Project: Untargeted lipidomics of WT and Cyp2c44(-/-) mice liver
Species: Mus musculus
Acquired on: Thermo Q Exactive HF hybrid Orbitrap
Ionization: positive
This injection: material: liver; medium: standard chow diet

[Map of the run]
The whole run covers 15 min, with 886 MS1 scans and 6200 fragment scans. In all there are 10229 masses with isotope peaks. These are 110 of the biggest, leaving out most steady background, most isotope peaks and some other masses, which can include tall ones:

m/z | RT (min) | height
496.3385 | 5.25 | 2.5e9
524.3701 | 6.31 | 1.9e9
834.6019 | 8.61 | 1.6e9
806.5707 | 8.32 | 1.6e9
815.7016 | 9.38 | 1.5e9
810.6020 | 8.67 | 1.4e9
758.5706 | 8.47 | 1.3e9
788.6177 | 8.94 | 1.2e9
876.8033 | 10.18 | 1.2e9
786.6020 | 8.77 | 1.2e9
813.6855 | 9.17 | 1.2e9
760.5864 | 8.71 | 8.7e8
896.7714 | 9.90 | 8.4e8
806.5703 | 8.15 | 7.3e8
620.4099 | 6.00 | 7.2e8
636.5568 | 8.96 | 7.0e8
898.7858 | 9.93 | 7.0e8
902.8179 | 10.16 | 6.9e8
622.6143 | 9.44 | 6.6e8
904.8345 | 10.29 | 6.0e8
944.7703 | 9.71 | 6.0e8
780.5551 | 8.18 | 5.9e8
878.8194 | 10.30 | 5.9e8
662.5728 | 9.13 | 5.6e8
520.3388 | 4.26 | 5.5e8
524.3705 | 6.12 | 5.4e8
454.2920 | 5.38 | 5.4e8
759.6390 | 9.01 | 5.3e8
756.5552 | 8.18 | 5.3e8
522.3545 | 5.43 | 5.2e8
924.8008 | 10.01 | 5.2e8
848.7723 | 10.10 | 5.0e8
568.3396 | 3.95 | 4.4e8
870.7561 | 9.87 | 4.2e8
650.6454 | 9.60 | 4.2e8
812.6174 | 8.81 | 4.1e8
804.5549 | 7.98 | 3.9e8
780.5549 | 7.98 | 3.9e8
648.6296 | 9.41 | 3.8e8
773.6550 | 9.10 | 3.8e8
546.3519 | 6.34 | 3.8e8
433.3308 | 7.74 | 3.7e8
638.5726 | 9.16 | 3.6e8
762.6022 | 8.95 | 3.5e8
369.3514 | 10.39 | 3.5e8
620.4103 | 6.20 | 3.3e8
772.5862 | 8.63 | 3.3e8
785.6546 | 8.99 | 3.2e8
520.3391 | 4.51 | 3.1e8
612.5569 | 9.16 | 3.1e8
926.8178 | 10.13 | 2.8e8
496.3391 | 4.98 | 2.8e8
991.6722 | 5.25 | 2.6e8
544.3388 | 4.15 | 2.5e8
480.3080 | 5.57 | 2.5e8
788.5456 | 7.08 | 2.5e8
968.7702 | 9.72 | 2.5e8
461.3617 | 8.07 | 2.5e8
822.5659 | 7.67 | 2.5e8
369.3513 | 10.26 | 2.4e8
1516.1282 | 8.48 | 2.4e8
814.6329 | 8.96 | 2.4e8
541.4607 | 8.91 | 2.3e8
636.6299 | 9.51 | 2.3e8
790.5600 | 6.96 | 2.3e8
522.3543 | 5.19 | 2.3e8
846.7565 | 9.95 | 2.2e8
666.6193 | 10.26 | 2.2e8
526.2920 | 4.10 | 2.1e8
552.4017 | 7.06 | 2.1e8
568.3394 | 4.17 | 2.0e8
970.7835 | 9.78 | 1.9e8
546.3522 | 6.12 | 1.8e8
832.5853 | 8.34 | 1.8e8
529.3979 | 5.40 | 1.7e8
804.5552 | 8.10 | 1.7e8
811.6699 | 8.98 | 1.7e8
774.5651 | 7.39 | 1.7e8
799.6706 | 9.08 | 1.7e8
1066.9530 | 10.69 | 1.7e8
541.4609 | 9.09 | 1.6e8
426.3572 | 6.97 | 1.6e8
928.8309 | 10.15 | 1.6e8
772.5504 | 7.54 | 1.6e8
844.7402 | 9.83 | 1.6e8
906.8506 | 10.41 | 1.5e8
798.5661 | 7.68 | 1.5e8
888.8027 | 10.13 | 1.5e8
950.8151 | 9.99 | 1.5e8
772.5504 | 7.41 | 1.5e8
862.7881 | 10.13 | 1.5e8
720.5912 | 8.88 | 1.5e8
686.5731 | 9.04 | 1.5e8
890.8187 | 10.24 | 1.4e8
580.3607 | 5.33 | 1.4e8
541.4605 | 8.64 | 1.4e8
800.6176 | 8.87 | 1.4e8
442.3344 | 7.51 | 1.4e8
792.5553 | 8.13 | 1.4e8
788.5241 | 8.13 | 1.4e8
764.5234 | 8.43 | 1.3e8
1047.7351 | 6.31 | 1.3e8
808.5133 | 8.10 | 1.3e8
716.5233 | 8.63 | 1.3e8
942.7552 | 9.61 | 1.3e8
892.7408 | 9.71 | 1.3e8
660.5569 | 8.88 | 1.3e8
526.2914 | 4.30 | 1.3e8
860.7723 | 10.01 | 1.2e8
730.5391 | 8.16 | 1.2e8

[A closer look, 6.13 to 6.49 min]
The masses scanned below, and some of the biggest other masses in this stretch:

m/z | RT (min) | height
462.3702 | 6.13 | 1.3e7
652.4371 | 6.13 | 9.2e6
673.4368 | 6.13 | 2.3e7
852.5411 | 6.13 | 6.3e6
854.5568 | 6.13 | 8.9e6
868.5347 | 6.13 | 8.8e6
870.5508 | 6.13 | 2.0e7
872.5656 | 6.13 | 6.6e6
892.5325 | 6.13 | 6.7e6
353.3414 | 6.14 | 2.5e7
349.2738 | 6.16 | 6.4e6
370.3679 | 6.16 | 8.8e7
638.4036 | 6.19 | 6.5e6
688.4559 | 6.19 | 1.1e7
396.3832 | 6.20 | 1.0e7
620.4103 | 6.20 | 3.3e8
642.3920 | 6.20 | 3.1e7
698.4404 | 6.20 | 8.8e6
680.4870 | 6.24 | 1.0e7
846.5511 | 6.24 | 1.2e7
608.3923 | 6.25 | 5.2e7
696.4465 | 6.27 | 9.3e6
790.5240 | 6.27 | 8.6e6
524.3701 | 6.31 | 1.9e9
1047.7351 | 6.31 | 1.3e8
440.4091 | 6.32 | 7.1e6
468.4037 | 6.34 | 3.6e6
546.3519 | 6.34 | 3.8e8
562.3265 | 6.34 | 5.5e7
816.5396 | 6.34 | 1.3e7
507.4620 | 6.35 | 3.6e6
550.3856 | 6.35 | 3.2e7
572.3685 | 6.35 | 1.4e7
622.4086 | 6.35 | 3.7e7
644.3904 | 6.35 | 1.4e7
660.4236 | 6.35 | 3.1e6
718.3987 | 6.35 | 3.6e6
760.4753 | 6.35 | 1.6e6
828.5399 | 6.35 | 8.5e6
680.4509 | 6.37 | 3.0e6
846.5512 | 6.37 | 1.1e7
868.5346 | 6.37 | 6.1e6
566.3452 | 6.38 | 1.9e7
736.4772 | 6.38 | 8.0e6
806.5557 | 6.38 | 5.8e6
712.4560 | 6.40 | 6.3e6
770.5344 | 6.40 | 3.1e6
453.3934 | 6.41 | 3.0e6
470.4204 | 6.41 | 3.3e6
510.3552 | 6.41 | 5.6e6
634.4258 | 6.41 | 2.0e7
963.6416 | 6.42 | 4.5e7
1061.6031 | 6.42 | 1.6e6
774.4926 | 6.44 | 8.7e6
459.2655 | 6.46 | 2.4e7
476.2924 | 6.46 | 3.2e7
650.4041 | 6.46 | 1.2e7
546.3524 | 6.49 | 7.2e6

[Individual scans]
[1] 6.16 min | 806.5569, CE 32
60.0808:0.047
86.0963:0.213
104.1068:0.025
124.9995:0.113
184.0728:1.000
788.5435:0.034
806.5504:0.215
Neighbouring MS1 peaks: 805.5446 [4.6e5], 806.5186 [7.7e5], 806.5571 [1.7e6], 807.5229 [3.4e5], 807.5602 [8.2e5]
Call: Ion C42H81NO11P+, likely [M+H]+ of C42H80NO11P; structure open. (p = 0.79).
Assigned peaks:
  806.5504 C42H81NO11P+ (precursor)
  184.0728 C5H15NO4P+
  124.9995 C2H6O4P+
  86.0963 C5H12N+
  60.0808 C3H10N+

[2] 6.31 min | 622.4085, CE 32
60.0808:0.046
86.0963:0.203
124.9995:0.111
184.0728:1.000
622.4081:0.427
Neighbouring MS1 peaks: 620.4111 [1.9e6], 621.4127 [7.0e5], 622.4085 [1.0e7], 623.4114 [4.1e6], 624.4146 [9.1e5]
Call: Ion C31H61NO9P+, likely [M]+ of C31H61NO9P; structure open. (p = 0.96).
Assigned peaks:
  622.4081 C31H61NO9P+ (precursor)
  184.0728 C5H15NO4P+
  124.9995 C2H6O4P+
  86.0963 C5H12N+
  60.0808 C3H10N+

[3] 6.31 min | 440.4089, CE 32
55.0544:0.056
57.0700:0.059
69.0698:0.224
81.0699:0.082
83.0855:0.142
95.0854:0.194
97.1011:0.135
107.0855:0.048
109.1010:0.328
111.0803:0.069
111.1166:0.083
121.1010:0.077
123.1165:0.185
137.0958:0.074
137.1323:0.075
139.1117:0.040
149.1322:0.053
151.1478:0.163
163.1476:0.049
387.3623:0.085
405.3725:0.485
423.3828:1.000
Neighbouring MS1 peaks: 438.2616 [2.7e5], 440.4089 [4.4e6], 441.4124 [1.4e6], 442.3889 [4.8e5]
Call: The ion is C27H54NO3+. (p = 0.98).
Assigned peaks:
  423.3828 C27H51O3+ loss of NH3
  405.3725 C27H49O2+ loss of H2O + NH3
  387.3623 C27H47O+ loss of 2 H2O + NH3
  163.1476 C12H19+
  151.1478 C11H19+
  149.1322 C11H17+
  137.1323 C10H17+
  137.0958 C9H13O+
  111.1166 C8H15+
  111.0803 C7H11O+
  109.1010 C8H13+
  107.0855 C8H11+
  97.1011 C7H13+
  95.0854 C7H11+
  83.0855 C6H11+
  81.0699 C6H9+
  69.0698 C5H9+
  57.0700 C4H9+
  55.0544 C4H7+

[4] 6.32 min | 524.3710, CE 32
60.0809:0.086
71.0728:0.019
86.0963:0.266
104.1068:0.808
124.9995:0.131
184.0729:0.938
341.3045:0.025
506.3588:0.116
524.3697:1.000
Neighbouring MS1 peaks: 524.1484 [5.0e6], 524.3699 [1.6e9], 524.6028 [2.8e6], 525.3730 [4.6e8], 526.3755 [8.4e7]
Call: [M+H]+ of LPC 18:0, C26H54NO7P (rule-based lipid annotation). The spectrum gives chain length, not branching or attachment site.
Assigned peaks:
  524.3697 C26H55NO7P+ (precursor)
  506.3588 C26H53NO6P+ loss of H2O
  184.0729 C5H15NO4P+
  124.9995 C2H6O4P+
  104.1068 C5H14NO+
  86.0963 C5H12N+
  60.0809 C3H10N+

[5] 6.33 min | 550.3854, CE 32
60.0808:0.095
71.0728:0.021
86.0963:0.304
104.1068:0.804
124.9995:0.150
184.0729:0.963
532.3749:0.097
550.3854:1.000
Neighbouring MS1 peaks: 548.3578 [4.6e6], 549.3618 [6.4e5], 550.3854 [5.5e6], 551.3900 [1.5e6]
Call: [M+H]+ of LPC 20:1, C28H56NO7P (rule-based lipid annotation).
Assigned peaks:
  550.3854 C28H57NO7P+ (precursor)
  532.3749 C28H55NO6P+ loss of H2O
  184.0729 C5H15NO4P+
  124.9995 C2H6O4P+
  104.1068 C5H14NO+
  86.0963 C5H12N+
  60.0808 C3H10N+

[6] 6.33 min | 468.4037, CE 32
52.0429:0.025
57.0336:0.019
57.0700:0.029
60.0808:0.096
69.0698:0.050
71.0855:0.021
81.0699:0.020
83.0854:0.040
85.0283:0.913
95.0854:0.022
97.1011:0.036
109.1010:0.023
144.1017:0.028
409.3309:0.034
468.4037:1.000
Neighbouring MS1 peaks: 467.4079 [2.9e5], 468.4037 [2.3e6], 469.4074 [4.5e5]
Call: acylcarnitine; CAR 21:1; C28H53NO4; [M+H]+. Double-bond position and branching are not determined.
Assigned peaks:
  468.4037 C28H54NO4+ (precursor)
  85.0283 C4H5O2+
  83.0854 C6H11+
  69.0698 C5H9+
  60.0808 C3H10N+

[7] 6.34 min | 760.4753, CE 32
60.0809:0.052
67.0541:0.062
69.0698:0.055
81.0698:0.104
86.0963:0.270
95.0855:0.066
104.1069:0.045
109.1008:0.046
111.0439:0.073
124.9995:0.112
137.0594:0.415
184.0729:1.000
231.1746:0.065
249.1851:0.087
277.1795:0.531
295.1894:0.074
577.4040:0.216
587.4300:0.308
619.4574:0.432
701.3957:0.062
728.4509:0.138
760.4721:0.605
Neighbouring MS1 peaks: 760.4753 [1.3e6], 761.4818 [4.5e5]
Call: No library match. Formula: undetermined. Mass differences fit CH4O to 728.4509, C2H8NO4P to 619.4574. Low-mass fragments fit 95.0855 C7H11+, 86.0963 C5H12N+, 81.0698 C6H9+, 69.0698 C5H9+, 67.0541 C5H7+, 60.0809 C3H10N+.

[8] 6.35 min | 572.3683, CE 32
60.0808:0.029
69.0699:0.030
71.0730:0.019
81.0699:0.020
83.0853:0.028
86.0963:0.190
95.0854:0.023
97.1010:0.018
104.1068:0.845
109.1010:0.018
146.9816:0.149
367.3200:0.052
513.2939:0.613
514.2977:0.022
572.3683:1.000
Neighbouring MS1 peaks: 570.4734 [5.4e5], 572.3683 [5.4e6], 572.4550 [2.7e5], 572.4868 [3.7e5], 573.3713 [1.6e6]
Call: Appears at about the same time as scan 5, and the two masses fit one molecule, C28H56NO7P, as [M+H]+ there and [M+Na]+ here. The ion is then C28H56NNaO7P+.
Assigned peaks:
  572.3683 C28H56NNaO7P+ (precursor)
  513.2939 C25H47NaO7P+ loss of C3H9N
  146.9816 C2H5NaO4P+
  104.1068 C5H14NO+
  86.0963 C5H12N+

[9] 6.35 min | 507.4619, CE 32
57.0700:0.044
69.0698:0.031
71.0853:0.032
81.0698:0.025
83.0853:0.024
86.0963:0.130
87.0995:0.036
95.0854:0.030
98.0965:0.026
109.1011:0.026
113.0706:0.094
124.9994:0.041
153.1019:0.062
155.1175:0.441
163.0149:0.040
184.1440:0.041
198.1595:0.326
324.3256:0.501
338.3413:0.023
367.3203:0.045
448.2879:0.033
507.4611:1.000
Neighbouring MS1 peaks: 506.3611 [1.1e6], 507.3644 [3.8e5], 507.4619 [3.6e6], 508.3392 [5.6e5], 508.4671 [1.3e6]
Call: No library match. Candidate ion formulas, none certain: C30H59N4O2+ 0.15. Low-mass fragments fit 113.0706 C5H9N2O+, 109.1011 C8H13+, 98.0965 C6H12N+, 95.0854 C7H11+, 86.0963 C5H12N+, 71.0853 C5H11+, 69.0698 C5H9+, 57.0700 C4H9+.

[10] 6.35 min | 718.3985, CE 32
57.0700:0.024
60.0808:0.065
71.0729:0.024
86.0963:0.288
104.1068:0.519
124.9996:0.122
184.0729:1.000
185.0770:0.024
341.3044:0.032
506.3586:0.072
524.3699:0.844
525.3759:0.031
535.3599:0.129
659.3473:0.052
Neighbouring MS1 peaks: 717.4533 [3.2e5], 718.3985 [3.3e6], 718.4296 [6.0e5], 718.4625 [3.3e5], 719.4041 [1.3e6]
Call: Formula only (level 4): C40H52FN5O6, [M+H]+.
Assigned peaks:
  659.3473 C39H48FN2O6+ loss of CH5N3
  104.1068 C5H14NO+
  86.0963 C5H12N+
  60.0808 C3H10N+

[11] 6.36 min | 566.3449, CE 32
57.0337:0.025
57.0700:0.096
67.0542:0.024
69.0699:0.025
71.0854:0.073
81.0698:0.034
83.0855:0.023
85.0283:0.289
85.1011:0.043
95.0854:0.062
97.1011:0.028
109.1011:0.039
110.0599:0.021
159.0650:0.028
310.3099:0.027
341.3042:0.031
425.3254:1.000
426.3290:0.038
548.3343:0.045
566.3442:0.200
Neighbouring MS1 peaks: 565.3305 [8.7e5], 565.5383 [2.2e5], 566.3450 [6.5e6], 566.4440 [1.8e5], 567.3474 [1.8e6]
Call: The ion is C27H53NO9P+. (p = 0.96).
Assigned peaks:
  566.3442 C27H53NO9P+ (precursor)
  548.3343 C27H51NO8P+ loss of H2O
  425.3254 C25H45O5+
  95.0854 C7H11+
  85.1011 C6H13+
  85.0283 C4H5O2+
  71.0854 C5H11+
  57.0700 C4H9+

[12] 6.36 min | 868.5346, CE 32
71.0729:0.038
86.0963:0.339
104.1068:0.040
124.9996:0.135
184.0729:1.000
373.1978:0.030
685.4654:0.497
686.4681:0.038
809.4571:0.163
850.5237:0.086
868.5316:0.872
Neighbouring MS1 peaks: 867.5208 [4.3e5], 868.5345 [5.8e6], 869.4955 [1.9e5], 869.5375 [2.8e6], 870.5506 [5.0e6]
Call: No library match. Formula: undetermined. Mass differences fit C3H9N to 809.4571. Low-mass fragments fit 86.0963 C5H12N+.

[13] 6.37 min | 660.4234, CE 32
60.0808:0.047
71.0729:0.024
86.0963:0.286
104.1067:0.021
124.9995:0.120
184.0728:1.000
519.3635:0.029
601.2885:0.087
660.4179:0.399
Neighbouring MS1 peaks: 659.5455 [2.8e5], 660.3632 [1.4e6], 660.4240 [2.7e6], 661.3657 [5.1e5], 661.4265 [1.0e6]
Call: A weak lead: PC 26:2;O2, C34H64NO10P, [M+H-H2O]+. (p = 0.51).
Assigned peaks:
  660.4179 C34H63NO9P+ (precursor)
  184.0728 C5H15NO4P+
  124.9995 C2H6O4P+
  86.0963 C5H12N+
  60.0808 C3H10N+

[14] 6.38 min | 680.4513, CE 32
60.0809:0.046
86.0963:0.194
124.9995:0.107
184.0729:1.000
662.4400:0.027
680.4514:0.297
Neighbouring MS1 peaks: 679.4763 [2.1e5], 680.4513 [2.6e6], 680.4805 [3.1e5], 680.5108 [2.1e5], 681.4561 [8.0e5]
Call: The ion is C34H67NO10P+. (p = 0.99). Class: Glycerophospholipids.
Assigned peaks:
  680.4514 C34H67NO10P+ (precursor)
  184.0729 C5H15NO4P+
  124.9995 C2H6O4P+
  86.0963 C5H12N+
  60.0809 C3H10N+

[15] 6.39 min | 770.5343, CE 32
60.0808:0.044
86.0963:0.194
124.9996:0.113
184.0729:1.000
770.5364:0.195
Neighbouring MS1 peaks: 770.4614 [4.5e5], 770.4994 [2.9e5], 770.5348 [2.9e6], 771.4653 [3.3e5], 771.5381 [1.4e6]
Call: A weak lead: PC 34:4;O, C42H76NO9P, [M+H]+. (p = 0.69).
Assigned peaks:
  770.5364 C42H77NO9P+ (precursor)
  184.0729 C5H15NO4P+
  124.9996 C2H6O4P+
  86.0963 C5H12N+
  60.0808 C3H10N+

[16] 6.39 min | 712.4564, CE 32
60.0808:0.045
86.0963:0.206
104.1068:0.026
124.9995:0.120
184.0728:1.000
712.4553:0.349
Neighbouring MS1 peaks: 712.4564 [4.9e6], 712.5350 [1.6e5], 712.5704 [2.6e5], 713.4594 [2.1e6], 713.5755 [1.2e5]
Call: The ion is C38H67NO9P+. (p = 0.96).
Assigned peaks:
  712.4553 C38H67NO9P+ (precursor)
  184.0728 C5H15NO4P+
  124.9995 C2H6O4P+
  86.0963 C5H12N+
  60.0808 C3H10N+

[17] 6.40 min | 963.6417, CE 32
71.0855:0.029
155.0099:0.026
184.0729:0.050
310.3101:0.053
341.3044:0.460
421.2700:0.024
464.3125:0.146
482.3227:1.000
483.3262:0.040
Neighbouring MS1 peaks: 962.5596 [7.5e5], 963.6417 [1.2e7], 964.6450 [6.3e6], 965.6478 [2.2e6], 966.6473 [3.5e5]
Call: The ion is C46H97N2O14P2+. (p = 0.95). Class: Glycerophospholipids.
Assigned peaks:
  341.3044 C21H41O3+
  310.3101 C20H40NO+
  184.0729 C5H15NO4P+

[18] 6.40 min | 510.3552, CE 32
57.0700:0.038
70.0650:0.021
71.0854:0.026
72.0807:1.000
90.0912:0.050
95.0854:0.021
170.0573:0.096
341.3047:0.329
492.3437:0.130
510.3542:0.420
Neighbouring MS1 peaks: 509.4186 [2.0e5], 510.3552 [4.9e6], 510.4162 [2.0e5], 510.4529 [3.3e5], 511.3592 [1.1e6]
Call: Ion C25H53NO7P+, likely [M+H]+ of C25H52NO7P; structure open. (p = 0.97). Class: Glycerophospholipids.
Assigned peaks:
  510.3542 C25H53NO7P+ (precursor)
  492.3437 C25H51NO6P+ loss of H2O
  341.3047 C21H41O3+
  170.0573 C4H13NO4P+
  90.0912 C4H12NO+
  72.0807 C4H10N+
Possible structures for C25H52NO7P [M+H]+ (probability):
  CCCCCCCCCCCCCCCCCC(=O)OCC(O)COP(=O)(O)OCCN(C)C, p=46%
  CCCCCCCCCCCCCCCCCC(=O)OC(CO)COP(=O)(O)OCCN(C)C, p=3%
  not listed, p=51%

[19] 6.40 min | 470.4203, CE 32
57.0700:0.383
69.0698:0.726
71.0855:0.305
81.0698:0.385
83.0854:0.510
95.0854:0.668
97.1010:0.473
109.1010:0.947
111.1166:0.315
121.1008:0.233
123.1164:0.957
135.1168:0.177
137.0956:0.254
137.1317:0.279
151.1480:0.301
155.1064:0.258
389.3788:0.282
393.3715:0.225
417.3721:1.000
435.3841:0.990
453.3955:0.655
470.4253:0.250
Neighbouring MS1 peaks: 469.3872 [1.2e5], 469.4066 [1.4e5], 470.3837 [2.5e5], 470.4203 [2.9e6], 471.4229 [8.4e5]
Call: The ion is C28H56NO4+. (p = 1.00).
Assigned peaks:
  470.4253 C28H56NO4+ (precursor)
  453.3955 C28H53O4+ loss of NH3
  435.3841 C28H51O3+ loss of H2O + NH3
  417.3721 C28H49O2+ loss of 2 H2O + NH3
  393.3715 C26H49O2+ loss of C2H7NO2
  389.3788 C27H49O+
  155.1064 C9H15O2+
  151.1480 C11H19+
  137.1317 C10H17+
  137.0956 C9H13O+
  135.1168 C10H15+
  111.1166 C8H15+
  109.1010 C8H13+
  97.1010 C7H13+
  95.0854 C7H11+
  83.0854 C6H11+
  81.0698 C6H9+
  71.0855 C5H11+
  69.0698 C5H9+
  57.0700 C4H9+

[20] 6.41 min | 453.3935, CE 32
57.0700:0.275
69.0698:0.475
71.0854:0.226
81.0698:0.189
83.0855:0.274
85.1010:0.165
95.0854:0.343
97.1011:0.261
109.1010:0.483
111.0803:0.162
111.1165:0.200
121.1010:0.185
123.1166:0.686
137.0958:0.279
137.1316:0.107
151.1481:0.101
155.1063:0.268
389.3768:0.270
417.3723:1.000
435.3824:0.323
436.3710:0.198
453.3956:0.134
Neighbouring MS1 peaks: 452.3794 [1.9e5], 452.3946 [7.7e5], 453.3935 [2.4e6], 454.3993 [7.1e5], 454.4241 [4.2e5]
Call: The ion is C28H53O4+. (p = 0.99).
Assigned peaks:
  453.3956 C28H53O4+ (precursor)
  435.3824 C28H51O3+ loss of H2O
  417.3723 C28H49O2+ loss of 2 H2O
  389.3768 C27H49O+ loss of CH2O2 + H2O
  155.1063 C9H15O2+
  151.1481 C11H19+
  137.1316 C10H17+
  137.0958 C9H13O+
  111.1165 C8H15+
  111.0803 C7H11O+
  109.1010 C8H13+
  97.1011 C7H13+
  95.0854 C7H11+
  85.1010 C6H13+
  83.0855 C6H11+
  81.0698 C6H9+
  71.0854 C5H11+
  69.0698 C5H9+
  57.0700 C4H9+

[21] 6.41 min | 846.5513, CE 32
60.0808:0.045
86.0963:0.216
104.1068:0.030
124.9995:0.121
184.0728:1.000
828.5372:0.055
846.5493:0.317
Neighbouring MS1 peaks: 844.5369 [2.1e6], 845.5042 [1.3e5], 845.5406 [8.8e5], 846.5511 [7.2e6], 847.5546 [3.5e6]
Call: A weak lead: PC 36:4;O4, C44H80NO12P, [M+H]+. (p = 0.51).
Assigned peaks:
  846.5493 C44H81NO12P+ (precursor)
  828.5372 C44H79NO11P+ loss of H2O
  184.0728 C5H15NO4P+
  124.9995 C2H6O4P+
  86.0963 C5H12N+
  60.0808 C3H10N+

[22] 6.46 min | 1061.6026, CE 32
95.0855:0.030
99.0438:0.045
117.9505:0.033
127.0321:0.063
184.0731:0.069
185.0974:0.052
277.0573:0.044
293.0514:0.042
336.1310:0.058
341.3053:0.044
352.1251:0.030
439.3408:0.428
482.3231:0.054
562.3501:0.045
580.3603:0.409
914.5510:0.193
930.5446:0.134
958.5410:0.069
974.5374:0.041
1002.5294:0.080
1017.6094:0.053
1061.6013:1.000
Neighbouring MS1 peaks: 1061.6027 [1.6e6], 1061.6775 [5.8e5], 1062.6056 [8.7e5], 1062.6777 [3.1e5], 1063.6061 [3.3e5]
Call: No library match. Formula: undetermined. Mass differences fit CO2 to 1017.6094, C3H9N to 1002.5294. Low-mass fragments fit 95.0855 C7H11+.

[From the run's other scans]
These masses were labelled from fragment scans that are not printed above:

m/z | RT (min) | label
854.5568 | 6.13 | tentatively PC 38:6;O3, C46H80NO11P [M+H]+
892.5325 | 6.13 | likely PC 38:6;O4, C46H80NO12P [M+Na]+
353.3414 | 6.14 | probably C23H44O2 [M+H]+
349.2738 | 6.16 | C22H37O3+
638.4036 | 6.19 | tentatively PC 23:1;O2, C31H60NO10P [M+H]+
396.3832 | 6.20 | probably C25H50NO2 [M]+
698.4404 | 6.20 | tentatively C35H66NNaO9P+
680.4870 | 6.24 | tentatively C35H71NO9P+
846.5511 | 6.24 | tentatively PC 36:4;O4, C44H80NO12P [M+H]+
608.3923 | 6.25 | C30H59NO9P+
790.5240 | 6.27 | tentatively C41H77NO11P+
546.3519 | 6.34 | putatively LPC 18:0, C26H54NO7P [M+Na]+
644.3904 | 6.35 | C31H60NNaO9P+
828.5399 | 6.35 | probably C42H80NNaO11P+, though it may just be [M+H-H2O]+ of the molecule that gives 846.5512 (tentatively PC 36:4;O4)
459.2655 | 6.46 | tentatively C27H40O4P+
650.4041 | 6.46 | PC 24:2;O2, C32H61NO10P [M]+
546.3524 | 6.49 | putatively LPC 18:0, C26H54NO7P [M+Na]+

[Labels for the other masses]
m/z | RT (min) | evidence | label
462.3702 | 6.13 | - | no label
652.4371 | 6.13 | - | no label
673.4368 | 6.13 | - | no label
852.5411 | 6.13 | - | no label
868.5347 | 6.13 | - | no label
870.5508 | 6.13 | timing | probably [M+H]+ of the molecule that gives 892.5325 (likely PC 38:6;O4)
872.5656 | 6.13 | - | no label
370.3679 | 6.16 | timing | probably [M+NH4]+ of the molecule that gives 353.3414 (C23H44O2)
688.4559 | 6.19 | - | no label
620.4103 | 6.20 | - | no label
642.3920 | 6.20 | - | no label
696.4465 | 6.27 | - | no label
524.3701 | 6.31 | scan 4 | LPC 18:0, C26H54NO7P [M+H]+
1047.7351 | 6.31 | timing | probably [2M+H]+ of the molecule that gives 524.3701 (LPC 18:0)
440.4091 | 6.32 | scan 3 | C27H54NO3+
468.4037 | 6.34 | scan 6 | CAR 21:1, C28H53NO4 [M+H]+
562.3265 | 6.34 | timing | probably [M+K]+ of the molecule that gives 546.3519 (putatively LPC 18:0)
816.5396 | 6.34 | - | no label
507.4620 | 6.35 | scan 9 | no label
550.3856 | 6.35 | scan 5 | LPC 20:1, C28H56NO7P [M+H]+
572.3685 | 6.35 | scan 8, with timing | probably [M+Na]+ of the molecule that gives 550.3856 (LPC 20:1)
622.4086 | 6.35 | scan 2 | probably C31H61NO9P [M]+
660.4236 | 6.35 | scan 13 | tentatively PC 26:2;O2, C34H64NO10P [M+H-H2O]+
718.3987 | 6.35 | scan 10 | probably C40H52FN5O6 [M+H]+
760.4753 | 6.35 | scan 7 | no label
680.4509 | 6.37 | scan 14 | C34H67NO10P+
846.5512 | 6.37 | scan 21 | tentatively PC 36:4;O4, C44H80NO12P [M+H]+
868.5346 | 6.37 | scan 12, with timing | probably [M+Na]+ of the molecule that gives 846.5512 (tentatively PC 36:4;O4)
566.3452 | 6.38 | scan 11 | C27H53NO9P+
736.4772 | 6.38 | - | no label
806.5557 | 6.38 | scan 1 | probably C42H80NO11P [M+H]+
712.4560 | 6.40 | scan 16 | C38H67NO9P+
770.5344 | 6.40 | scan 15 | tentatively PC 34:4;O, C42H76NO9P [M+H]+
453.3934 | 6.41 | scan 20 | C28H53O4+
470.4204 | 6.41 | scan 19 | C28H56NO4+
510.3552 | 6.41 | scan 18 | probably C25H52NO7P [M+H]+
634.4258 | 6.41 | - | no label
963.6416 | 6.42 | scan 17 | C46H97N2O14P2+
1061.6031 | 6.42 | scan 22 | no label
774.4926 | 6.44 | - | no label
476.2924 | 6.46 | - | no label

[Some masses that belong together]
- At 6.13 min, 2 masses probably come from one molecule, likely PC 38:6;O4 (C46H80NO12P): 892.5325 [M+Na]+ and 870.5508 [M+H]+.
- At 6.14 min, 2 masses probably come from one molecule, C23H44O2: 353.3414 [M+H]+ and 370.3679 [M+NH4]+.
- At 6.31 min, 2 masses probably come from one molecule, LPC 18:0 (C26H54NO7P): 524.3701 [M+H]+ and 1047.7351 [2M+H]+.
- At 6.34 min, 2 masses probably come from one molecule, putatively LPC 18:0 (C26H54NO7P): 546.3519 [M+Na]+ and 562.3265 [M+K]+.
- At 6.35 min, 2 masses probably come from one molecule, LPC 20:1 (C28H56NO7P): 550.3856 [M+H]+ and 572.3685 [M+Na]+.
- At 6.37 min, 2 masses probably come from one molecule, tentatively PC 36:4;O4 (C44H80NO12P): 846.5512 [M+H]+ and 868.5346 [M+Na]+.